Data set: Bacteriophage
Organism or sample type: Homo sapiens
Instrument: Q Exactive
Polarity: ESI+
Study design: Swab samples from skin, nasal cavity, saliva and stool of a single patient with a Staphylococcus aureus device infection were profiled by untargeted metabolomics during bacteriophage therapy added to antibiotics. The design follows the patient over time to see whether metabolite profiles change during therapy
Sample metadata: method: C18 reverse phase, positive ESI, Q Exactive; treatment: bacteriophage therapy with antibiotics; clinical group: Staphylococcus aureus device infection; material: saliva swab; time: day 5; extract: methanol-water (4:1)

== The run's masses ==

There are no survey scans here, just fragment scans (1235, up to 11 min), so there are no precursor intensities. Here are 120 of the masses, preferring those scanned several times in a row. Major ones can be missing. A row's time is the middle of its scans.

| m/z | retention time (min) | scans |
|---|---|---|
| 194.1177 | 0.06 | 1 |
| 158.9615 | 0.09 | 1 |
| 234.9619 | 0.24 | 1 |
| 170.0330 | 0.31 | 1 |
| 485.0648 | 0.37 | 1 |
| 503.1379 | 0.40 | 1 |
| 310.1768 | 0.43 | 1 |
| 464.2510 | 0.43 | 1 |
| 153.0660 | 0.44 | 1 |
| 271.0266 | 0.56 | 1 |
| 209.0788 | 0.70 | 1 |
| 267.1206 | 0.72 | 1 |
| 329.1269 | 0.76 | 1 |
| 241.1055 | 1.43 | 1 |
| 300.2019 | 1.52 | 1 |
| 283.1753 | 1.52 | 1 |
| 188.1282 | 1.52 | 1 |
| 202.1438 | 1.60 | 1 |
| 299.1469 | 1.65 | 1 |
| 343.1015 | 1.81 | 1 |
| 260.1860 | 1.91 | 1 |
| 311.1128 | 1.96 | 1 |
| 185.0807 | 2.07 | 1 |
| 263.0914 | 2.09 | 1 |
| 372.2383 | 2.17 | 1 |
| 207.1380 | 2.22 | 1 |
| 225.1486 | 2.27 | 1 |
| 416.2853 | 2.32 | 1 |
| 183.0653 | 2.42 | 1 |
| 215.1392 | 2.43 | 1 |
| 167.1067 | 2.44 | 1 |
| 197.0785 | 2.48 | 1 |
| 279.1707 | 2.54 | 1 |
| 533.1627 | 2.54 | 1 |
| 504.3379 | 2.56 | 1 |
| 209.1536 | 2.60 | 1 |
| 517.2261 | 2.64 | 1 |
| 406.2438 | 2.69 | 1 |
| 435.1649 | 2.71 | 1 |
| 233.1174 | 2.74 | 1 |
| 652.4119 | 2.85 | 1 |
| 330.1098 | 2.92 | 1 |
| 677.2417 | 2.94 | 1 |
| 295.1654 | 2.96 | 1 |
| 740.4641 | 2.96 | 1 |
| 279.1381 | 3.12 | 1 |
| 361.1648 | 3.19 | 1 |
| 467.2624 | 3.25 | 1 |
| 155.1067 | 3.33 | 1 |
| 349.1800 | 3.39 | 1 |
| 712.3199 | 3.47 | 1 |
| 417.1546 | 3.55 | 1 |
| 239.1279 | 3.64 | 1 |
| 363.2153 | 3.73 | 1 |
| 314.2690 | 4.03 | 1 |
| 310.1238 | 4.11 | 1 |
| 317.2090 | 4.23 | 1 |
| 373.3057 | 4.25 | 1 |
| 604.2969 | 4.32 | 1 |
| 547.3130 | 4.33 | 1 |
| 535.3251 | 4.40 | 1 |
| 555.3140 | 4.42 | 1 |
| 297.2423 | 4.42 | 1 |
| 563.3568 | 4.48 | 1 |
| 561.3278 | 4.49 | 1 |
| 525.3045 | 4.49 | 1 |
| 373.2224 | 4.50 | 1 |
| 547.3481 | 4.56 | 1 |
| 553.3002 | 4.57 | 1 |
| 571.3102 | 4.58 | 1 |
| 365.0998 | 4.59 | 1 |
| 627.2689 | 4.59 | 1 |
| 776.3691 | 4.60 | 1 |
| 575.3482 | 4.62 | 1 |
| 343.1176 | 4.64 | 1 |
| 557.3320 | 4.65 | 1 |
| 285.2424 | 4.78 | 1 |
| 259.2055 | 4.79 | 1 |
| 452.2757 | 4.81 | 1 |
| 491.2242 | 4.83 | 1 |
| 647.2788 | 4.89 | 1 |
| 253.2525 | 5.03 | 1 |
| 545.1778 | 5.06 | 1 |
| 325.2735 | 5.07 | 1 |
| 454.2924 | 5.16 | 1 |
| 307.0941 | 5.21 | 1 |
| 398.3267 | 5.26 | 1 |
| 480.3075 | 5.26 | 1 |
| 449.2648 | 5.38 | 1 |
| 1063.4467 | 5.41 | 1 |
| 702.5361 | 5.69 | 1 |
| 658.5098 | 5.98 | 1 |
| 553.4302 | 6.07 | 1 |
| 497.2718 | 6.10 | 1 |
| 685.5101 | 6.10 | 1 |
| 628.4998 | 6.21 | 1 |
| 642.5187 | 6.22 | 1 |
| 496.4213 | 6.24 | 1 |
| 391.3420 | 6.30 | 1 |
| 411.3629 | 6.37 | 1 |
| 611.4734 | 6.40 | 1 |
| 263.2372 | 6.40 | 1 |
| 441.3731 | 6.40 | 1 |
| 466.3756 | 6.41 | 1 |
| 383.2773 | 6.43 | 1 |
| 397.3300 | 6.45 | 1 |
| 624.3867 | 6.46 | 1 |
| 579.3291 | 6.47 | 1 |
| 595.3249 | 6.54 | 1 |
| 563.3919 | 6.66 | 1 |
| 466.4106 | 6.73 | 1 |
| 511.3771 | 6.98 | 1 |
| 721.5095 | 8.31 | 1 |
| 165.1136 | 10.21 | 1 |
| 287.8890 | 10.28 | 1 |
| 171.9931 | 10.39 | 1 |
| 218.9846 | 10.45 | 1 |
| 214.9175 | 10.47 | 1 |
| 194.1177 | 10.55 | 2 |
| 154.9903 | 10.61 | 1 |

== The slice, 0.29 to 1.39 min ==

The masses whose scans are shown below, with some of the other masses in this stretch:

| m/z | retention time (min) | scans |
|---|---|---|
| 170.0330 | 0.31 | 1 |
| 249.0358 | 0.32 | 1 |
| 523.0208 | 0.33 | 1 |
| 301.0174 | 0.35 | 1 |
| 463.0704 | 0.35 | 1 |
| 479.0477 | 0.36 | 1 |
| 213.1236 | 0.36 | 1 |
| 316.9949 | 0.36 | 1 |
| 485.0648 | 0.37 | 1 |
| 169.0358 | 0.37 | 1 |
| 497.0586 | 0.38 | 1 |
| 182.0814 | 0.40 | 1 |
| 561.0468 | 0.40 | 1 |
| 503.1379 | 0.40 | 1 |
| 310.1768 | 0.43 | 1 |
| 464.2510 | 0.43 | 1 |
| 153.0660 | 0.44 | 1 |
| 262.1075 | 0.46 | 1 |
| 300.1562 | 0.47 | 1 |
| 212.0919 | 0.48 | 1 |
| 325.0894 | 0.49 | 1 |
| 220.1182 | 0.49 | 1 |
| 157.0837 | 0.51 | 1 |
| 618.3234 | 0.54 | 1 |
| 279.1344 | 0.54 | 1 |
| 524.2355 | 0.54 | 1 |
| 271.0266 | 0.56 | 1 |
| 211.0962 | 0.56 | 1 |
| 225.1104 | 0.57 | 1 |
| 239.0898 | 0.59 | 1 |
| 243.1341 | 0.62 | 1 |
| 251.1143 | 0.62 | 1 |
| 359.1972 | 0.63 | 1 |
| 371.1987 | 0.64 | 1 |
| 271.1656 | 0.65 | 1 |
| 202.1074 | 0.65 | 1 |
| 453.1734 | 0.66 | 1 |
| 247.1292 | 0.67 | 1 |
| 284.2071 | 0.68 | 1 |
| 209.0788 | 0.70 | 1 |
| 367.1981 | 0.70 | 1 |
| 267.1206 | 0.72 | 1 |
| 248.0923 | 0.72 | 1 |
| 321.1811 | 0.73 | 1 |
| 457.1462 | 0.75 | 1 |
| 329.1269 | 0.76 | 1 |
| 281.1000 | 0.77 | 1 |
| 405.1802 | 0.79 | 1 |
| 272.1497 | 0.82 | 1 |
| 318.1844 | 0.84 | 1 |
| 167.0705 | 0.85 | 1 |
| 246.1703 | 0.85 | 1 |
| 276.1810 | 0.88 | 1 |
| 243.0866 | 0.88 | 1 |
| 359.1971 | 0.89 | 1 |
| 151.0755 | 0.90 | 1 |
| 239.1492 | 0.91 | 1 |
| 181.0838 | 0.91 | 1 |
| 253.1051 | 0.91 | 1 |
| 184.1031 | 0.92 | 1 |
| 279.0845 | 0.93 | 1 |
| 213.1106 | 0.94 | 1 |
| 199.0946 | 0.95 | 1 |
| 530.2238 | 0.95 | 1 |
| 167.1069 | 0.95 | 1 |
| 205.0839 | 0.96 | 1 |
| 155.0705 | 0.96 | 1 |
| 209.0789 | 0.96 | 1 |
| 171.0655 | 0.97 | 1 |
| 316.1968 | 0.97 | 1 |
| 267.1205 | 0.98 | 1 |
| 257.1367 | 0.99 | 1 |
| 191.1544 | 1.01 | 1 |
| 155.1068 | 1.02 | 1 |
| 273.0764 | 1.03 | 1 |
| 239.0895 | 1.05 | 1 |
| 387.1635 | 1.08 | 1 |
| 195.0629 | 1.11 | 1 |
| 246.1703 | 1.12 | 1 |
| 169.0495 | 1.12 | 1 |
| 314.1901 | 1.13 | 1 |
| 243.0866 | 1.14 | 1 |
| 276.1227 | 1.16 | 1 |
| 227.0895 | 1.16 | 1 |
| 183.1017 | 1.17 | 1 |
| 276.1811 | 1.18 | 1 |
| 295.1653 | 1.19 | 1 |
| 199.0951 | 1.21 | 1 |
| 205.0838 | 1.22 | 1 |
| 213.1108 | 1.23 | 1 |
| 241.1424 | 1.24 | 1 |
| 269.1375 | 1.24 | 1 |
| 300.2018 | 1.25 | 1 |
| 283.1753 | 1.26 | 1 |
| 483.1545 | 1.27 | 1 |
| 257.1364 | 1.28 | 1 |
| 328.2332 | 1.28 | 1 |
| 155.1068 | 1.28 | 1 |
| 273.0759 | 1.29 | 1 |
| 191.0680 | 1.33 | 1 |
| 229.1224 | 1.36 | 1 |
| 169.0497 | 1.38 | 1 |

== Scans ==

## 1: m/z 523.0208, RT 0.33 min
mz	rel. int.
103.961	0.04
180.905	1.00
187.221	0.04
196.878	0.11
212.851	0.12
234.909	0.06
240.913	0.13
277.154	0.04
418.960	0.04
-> Likely inorganic or metal-containing ion.

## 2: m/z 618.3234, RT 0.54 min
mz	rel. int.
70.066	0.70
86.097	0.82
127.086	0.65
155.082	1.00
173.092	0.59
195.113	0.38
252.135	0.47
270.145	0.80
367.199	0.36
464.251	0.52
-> Assigned ions: 155.082 C7H11N2O2+, 86.097 C5H12N+. Likely formula C29H43N7O8 ([M+H]+, ion C29H44N7O8+). Class: Polypeptides.
Chance of each structure for C29H43N7O8 [M+H]+:
- NCC(=O)N1CCCC1C(=O)N1CCCC1C(=O)N1CCCC1C(=O)N1CCCC1C(=O)N1CCCC1C(=O)NCC(=O)O (in silico) (20%)
- something else (80%)

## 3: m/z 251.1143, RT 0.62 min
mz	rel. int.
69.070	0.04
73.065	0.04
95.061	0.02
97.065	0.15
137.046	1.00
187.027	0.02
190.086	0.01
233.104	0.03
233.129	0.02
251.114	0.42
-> Likely formula C11H14N4O3 ([M+H]+, ion C11H15N4O3+). A better scan would help confirm this.
Chance of each structure for C11H14N4O3 [M+H]+:
- O=C(O)CCCCCn1cnc2c(=O)[nH]cnc21 (in silico) (15%)
- Aristeromycin M, CC1CC(n2cnc3c(=O)[nH]cnc32)C(O)C1O (5%)
- something else (80%)

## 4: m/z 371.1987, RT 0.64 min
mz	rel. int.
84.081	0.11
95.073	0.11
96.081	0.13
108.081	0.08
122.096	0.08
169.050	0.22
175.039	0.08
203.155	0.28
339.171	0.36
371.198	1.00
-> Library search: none. No confident formula. By mass alone: 169.050 C8H9O4+, 122.096 C8H12N+, 108.081 C7H10N+, 96.081 C6H10N+, 84.081 C5H10N+.

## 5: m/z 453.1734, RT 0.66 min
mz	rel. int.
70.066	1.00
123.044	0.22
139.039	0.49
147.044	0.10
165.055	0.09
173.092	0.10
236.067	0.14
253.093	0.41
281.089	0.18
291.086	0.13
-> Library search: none. Formula candidates: C18H25N6O8+ 0.17. By mass alone: 173.092 C7H13N2O3+, 139.039 C7H7O3+, 123.044 C7H7O2+, 70.066 C4H8N+.

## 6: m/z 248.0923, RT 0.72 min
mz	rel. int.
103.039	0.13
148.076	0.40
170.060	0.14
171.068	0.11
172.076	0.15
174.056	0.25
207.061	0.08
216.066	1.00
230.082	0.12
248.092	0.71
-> Peaks explained: 216.066 C12H10NO3+, 148.076 C9H10NO+. Tentative composition C13H14NO4+.

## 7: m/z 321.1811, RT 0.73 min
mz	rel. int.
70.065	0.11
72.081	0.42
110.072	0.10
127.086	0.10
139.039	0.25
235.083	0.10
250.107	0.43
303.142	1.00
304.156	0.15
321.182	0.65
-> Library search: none. No confident formula. Mass differences fit NH3 to 304.156. By mass alone: 139.039 C7H7O3+, 127.086 C6H11N2O+, 110.072 C5H8N3+, 72.081 C4H10N+, 70.065 C4H8N+.

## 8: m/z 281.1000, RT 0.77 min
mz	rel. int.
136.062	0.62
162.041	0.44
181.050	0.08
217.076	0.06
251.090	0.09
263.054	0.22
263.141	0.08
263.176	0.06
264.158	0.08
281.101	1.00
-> Assigned ions: 162.041 C6H4N5O+, 136.062 C5H6N5+. [M+H]+ of C10H12N6O4; best candidate, uncertain: 3-hydroxy-2-(7H-purin-6-ylcarbamoylamino)butanoic acid, CC(O)C(NC(=O)Nc1ncnc2nc[nH]c12)C(=O)O.
Chance of each structure for C10H12N6O4 [M+H]+:
- 3-hydroxy-2-(7H-purin-6-ylcarbamoylamino)butanoic acid, CC(O)C(NC(=O)Nc1ncnc2nc[nH]c12)C(=O)O (53%)
- something else (47%)

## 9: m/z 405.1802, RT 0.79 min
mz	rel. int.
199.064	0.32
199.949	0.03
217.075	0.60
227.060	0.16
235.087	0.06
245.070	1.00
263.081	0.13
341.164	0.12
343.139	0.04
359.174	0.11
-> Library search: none. Formula candidates: C16H29N4O6S+ 0.45; C15H35O8P2+ 0.13. Mass differences fit CH2O2 to 359.174, CH2O2 + H2O to 341.164.

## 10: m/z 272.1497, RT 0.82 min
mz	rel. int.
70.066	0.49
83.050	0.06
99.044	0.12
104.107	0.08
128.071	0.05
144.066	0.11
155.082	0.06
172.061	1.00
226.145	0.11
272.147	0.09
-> Assigned product ions: 226.145 C12H20NO3+, 172.061 C7H10NO4+, 99.044 C5H7O2+, 70.066 C4H8N+. Likely formula C13H21NO5 ([M+H]+, ion C13H22NO5+).

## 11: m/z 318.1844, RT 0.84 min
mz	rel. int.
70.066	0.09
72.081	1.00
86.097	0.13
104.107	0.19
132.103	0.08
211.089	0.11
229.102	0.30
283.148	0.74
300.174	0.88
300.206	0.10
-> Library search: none. Formula candidates: C22H24NO+ 0.77; C14H28N3O3S+ 0.23. The first would be C22H23NO as [M+H]+. If C22H24NO+: fragments: 300.174 C22H22N+, 283.148 C22H19+, 229.102 C18H13+, 104.107 C5H14NO+, 86.097 C5H12N+, 72.081 C4H10N+. Mass differences fit H2O to 300.174, H2O + NH3 to 283.148.

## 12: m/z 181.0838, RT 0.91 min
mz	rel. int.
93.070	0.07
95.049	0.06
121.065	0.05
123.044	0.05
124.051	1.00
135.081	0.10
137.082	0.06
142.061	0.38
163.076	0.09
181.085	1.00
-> Tentative composition C8H14NaO3+. Another ion of the same compound would help confirm this.

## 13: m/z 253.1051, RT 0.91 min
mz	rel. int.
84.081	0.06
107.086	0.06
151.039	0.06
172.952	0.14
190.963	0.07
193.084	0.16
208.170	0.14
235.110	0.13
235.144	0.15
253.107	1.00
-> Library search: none. No confident formula. Mass differences fit C2H4O2 to 193.084. By mass alone: 107.086 C8H11+, 84.081 C5H10N+.

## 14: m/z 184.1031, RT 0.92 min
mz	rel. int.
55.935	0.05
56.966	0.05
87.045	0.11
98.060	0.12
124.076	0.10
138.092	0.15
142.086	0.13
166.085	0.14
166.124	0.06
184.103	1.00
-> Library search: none. No confident formula.

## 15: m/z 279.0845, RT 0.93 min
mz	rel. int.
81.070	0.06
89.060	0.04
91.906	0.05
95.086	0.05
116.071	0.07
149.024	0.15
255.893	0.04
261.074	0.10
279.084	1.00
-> Tentative composition C12H16NaO6+. A better scan would help confirm this.

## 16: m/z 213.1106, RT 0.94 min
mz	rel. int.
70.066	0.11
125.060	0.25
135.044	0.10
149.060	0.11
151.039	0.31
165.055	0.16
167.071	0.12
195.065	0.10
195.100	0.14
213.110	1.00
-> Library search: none. No confident formula. Mass differences fit H2O to 195.100. By mass alone: 167.071 C9H11O3+, 125.060 C7H9O2+, 70.066 C4H8N+.

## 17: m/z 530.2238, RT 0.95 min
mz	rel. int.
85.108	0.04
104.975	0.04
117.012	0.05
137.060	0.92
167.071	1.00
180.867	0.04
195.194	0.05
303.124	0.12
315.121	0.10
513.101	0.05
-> Fragment formulas: 303.124 C17H19O5+, 167.071 C9H11O3+, 137.060 C8H9O2+. Likely formula C24H32O12 ([M+NH4]+, ion C24H36NO12+).

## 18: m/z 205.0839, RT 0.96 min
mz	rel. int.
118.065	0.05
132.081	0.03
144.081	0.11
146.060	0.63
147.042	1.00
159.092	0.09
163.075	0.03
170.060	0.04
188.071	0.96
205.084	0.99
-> Tentative composition C10H14NaO3+. A better scan would help confirm this.

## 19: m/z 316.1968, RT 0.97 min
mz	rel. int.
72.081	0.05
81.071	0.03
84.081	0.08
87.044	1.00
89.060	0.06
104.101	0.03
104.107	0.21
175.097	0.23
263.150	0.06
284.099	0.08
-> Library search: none. No confident formula. By mass alone: 104.107 C5H14NO+, 89.060 C4H9O2+, 87.044 C4H7O2+, 84.081 C5H10N+, 72.081 C4H10N+.

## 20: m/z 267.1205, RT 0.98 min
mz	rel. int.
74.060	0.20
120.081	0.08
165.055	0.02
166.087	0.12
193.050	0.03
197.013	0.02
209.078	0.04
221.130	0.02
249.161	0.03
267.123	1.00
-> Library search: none. No confident formula. By mass alone: 120.081 C8H10N+, 74.060 C3H8NO+.

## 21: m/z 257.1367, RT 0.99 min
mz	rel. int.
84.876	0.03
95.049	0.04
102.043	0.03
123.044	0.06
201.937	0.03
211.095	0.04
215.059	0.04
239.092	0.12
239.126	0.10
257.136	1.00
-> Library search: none. No confident formula. Mass differences fit H2O to 239.126, C2H6O to 211.095. By mass alone: 95.049 C6H7O+.

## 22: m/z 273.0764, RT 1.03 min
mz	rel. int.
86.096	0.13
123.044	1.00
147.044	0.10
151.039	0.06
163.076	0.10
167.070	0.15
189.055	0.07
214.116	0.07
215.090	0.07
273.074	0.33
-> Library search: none. No confident formula. By mass alone: 123.044 C7H7O2+, 86.096 C5H12N+.

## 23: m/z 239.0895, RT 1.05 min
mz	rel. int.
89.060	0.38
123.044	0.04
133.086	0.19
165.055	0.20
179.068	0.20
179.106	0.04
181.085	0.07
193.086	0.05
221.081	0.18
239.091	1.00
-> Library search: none. Formula candidates: C10H16NaO5+ 0.22. Mass differences fit C2H4O2 to 179.068. By mass alone: 133.086 C6H13O3+, 123.044 C7H7O2+, 89.060 C4H9O2+.

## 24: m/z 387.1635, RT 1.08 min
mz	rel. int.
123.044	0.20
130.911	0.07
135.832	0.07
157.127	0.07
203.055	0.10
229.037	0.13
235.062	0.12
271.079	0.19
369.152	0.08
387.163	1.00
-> Tentative composition C16H28NaO9+. A better scan would help confirm this.

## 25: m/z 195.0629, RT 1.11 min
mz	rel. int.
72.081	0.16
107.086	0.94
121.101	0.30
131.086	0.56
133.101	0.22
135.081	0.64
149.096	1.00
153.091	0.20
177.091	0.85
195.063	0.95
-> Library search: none. No confident formula.

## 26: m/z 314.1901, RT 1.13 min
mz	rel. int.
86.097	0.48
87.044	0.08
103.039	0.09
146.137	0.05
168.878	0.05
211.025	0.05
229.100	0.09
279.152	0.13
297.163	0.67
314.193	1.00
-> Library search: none. Formula candidates: C23H24N+ 0.68; C15H28N3O2S+ 0.31. If C23H24N+: fragment formulas: 297.163 C23H21+, 86.097 C5H12N+. Mass differences fit NH3 to 297.163.

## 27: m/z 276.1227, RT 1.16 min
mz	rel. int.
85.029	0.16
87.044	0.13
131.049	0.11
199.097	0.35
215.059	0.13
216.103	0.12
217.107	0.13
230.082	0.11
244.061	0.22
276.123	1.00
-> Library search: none. No confident formula. Mass differences fit C2H6O to 230.082, C2H4O2 to 216.103. By mass alone: 87.044 C4H7O2+, 85.029 C4H5O2+.

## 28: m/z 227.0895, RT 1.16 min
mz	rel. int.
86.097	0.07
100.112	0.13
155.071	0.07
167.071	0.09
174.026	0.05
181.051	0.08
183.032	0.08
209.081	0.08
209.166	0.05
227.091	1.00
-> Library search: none. No confident formula.

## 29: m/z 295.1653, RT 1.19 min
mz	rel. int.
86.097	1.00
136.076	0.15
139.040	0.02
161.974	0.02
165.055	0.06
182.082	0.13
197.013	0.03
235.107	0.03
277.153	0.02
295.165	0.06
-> Peaks explained: 182.082 C9H12NO3+, 165.055 C9H9O3+, 136.076 C8H10NO+, 86.097 C5H12N+. Tentatively H-Leu-Tyr-OH, CC(C)CC(N)C(=O)NC(Cc1ccc(O)cc1)C(=O)O or a related isomer (C15H22N2O4, [M+H]+). Class: Carboxylic acids and derivatives.

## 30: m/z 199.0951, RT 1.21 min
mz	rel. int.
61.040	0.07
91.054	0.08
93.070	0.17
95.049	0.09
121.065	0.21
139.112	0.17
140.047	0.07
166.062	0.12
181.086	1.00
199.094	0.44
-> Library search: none. No confident formula. By mass alone: 139.112 C9H15O+, 121.065 C8H9O+, 95.049 C6H7O+, 93.070 C7H9+, 91.054 C7H7+.

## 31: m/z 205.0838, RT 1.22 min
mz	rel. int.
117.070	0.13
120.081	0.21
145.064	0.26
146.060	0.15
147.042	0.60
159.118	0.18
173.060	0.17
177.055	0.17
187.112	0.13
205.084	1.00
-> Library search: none. No confident formula.

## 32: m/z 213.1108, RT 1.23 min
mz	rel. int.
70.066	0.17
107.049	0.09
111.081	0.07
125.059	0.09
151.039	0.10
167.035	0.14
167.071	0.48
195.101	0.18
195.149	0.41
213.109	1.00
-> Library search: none. No confident formula. Mass differences fit H2O to 195.101. By mass alone: 167.071 C9H11O3+, 111.081 C7H11O+, 107.049 C7H7O+, 70.066 C4H8N+.

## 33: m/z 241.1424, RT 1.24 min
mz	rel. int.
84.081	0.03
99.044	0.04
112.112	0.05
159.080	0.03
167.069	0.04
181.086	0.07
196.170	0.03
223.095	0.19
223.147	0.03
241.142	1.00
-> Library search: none. No confident formula. By mass alone: 112.112 C7H14N+, 99.044 C5H7O2+, 84.081 C5H10N+.

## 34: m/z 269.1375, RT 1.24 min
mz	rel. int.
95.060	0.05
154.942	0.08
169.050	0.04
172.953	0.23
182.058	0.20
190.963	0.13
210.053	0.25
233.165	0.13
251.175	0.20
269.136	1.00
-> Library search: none. No confident formula. By mass alone: 169.050 C8H9O4+, 95.060 C5H7N2+.

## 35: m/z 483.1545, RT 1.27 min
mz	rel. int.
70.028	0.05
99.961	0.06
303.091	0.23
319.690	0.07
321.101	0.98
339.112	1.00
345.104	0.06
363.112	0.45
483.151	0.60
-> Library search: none. Formula candidates: C28H23N2O6+ 0.36; C20H27N4O8S+ 0.24. Mass differences fit C6H10O5 to 321.101, C6H12O6 to 303.091.

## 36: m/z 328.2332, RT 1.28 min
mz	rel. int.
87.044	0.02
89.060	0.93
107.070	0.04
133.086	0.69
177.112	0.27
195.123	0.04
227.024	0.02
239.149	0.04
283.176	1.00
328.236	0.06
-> Assigned ions: 283.176 C12H27O7+, 177.112 C8H17O4+, 133.086 C6H13O3+, 89.060 C4H9O2+. [M+NH4]+ of C14H30O7; best candidate, uncertain: CCOCCOCCOCCOCCOCCOCCO. Class: Organooxygen compounds.
Chance of each structure for C14H30O7 [M+NH4]+:
- CCOCCOCCOCCOCCOCCOCCO (63%)
- something else (37%)

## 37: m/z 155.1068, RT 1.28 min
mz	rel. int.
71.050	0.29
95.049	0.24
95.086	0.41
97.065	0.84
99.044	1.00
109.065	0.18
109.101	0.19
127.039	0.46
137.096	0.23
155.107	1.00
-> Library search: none. No confident formula. Mass differences fit H2O to 137.096, CH2O2 to 109.101, C4H8 to 99.044, C2H4O2 to 95.086. By mass alone: 99.044 C5H7O2+, 97.065 C6H9O+, 95.086 C7H11+, 95.049 C6H7O+, 71.050 C4H7O+.

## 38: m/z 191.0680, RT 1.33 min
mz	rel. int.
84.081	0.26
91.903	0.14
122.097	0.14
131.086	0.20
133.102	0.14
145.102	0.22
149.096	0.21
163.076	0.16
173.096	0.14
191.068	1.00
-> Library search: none. No confident formula. By mass alone: 84.081 C5H10N+.

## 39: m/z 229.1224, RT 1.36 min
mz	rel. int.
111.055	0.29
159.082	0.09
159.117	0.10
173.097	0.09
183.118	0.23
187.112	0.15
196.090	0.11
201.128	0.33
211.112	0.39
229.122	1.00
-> Composition C15H17O2+; not identified further.

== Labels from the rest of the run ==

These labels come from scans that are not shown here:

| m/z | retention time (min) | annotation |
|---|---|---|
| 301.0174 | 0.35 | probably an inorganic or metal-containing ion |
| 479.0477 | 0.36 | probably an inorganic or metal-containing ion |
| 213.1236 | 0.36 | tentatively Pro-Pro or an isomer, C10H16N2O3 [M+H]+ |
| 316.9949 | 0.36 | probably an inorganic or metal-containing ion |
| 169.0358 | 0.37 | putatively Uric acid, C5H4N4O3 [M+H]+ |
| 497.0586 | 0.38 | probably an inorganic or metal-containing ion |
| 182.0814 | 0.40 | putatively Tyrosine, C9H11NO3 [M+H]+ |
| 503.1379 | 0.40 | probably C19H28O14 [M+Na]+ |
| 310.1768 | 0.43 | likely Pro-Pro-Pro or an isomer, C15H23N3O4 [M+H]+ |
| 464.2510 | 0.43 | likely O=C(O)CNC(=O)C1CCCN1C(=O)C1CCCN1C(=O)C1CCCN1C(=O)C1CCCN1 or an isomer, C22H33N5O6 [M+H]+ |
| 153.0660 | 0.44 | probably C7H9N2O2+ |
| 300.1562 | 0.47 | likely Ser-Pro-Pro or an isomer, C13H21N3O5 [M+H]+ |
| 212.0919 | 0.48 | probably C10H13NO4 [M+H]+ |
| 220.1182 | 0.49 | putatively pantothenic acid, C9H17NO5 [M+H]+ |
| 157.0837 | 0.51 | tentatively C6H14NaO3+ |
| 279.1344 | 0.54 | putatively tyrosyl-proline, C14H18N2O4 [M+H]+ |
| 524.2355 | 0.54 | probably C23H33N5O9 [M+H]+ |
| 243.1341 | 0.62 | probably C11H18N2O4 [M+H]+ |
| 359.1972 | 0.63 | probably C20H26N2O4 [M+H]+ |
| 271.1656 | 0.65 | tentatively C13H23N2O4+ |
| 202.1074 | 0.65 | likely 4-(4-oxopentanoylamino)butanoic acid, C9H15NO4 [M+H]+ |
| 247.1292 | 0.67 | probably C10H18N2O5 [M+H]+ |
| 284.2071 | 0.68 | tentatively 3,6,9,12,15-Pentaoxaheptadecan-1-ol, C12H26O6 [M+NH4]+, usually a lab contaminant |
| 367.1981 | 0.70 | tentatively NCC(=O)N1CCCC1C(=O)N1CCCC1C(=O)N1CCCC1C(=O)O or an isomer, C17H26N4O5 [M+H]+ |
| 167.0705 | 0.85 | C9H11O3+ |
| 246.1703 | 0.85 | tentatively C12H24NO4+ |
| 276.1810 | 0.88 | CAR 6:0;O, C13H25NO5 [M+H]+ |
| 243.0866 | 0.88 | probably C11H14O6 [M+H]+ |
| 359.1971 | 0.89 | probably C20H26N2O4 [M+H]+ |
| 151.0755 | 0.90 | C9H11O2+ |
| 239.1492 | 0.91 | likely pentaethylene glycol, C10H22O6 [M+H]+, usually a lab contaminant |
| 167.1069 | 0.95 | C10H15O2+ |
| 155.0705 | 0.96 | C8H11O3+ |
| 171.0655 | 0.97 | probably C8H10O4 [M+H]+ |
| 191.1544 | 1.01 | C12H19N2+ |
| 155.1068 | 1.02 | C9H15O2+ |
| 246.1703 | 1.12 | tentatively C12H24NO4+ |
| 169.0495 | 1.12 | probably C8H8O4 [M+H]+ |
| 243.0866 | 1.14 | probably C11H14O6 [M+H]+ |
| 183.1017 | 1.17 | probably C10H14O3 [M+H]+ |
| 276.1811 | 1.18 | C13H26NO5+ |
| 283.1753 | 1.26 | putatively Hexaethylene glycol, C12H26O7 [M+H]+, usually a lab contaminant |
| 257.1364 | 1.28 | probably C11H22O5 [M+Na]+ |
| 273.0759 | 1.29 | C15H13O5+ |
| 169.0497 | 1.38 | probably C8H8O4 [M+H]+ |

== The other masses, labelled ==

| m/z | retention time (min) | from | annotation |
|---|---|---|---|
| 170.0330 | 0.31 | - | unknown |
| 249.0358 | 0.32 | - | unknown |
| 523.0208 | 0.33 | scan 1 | probably an inorganic or metal-containing ion |
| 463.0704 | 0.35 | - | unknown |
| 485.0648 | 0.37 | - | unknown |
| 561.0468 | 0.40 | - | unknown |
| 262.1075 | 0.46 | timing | probably [M+H-NH3]+ of the molecule that gives 279.1344 (putatively tyrosyl-proline) |
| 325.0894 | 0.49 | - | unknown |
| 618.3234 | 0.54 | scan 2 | probably C29H43N7O8 [M+H]+ |
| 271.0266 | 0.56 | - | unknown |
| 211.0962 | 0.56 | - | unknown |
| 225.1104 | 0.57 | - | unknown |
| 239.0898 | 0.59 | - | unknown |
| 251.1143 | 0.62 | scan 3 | probably C11H14N4O3 [M+H]+ |
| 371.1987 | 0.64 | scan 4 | unknown |
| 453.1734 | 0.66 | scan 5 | unknown |
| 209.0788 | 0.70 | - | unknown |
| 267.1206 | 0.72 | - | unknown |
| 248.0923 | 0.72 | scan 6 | tentatively C13H14NO4+ |
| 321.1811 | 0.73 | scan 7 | unknown |
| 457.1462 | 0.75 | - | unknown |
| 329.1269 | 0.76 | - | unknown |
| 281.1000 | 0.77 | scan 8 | tentatively 3-hydroxy-2-(7H-purin-6-ylcarbamoylamino)butanoic acid, C10H12N6O4 [M+H]+ |
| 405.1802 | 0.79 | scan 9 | unknown |
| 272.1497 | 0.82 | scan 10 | probably C13H21NO5 [M+H]+ |
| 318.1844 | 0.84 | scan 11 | unknown |
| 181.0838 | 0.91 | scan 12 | tentatively C8H14NaO3+ |
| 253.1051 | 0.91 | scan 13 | unknown |
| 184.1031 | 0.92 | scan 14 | unknown |
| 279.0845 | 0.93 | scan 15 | tentatively C12H16NaO6+ |
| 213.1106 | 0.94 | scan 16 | unknown |
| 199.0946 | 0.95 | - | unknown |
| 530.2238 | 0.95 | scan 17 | probably C24H32O12 [M+NH4]+ |
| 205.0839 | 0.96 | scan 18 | tentatively C10H14NaO3+ |
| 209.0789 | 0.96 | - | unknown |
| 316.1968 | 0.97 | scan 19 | unknown |
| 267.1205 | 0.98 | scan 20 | unknown |
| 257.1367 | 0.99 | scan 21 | unknown |
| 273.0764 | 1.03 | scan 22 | unknown |
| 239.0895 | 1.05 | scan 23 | unknown |
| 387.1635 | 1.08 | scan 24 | tentatively C16H28NaO9+ |
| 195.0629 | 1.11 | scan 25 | unknown |
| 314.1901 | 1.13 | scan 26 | unknown |
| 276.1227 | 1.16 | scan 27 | unknown |
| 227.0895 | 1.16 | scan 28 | unknown |
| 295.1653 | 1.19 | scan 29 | tentatively H-Leu-Tyr-OH or an isomer, C15H22N2O4 [M+H]+ |
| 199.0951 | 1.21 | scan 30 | unknown |
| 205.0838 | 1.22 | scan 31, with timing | probably [M+Na]+ of the molecule that gives 183.1017 (C10H14O3) |
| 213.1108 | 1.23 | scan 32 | unknown |
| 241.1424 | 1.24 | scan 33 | unknown |
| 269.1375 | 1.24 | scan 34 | unknown |
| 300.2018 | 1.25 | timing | probably [M+NH4]+ of the molecule that gives 283.1753 (putatively Hexaethylene glycol), usually a lab contaminant |
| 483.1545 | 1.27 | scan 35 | unknown |
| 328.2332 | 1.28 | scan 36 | tentatively CCOCCOCCOCCOCCOCCOCCO, C14H30O7 [M+NH4]+, usually a lab contaminant |
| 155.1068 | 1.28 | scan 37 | unknown |
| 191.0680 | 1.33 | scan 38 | unknown |
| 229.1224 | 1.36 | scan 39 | C15H17O2+ |

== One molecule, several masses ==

- At 0.54 min, 2 masses probably come from one molecule, putatively tyrosyl-proline (C14H18N2O4): 279.1344 [M+H]+ and 262.1075 [M+H-NH3]+.
- At 1.17 min, 2 masses probably come from one molecule, C10H14O3: 183.1017 [M+H]+ and 205.0838 [M+Na]+.
- At 1.26 min, 2 masses probably come from one molecule, putatively Hexaethylene glycol (C12H26O7), usually a lab contaminant: 283.1753 [M+H]+ and 300.2018 [M+NH4]+.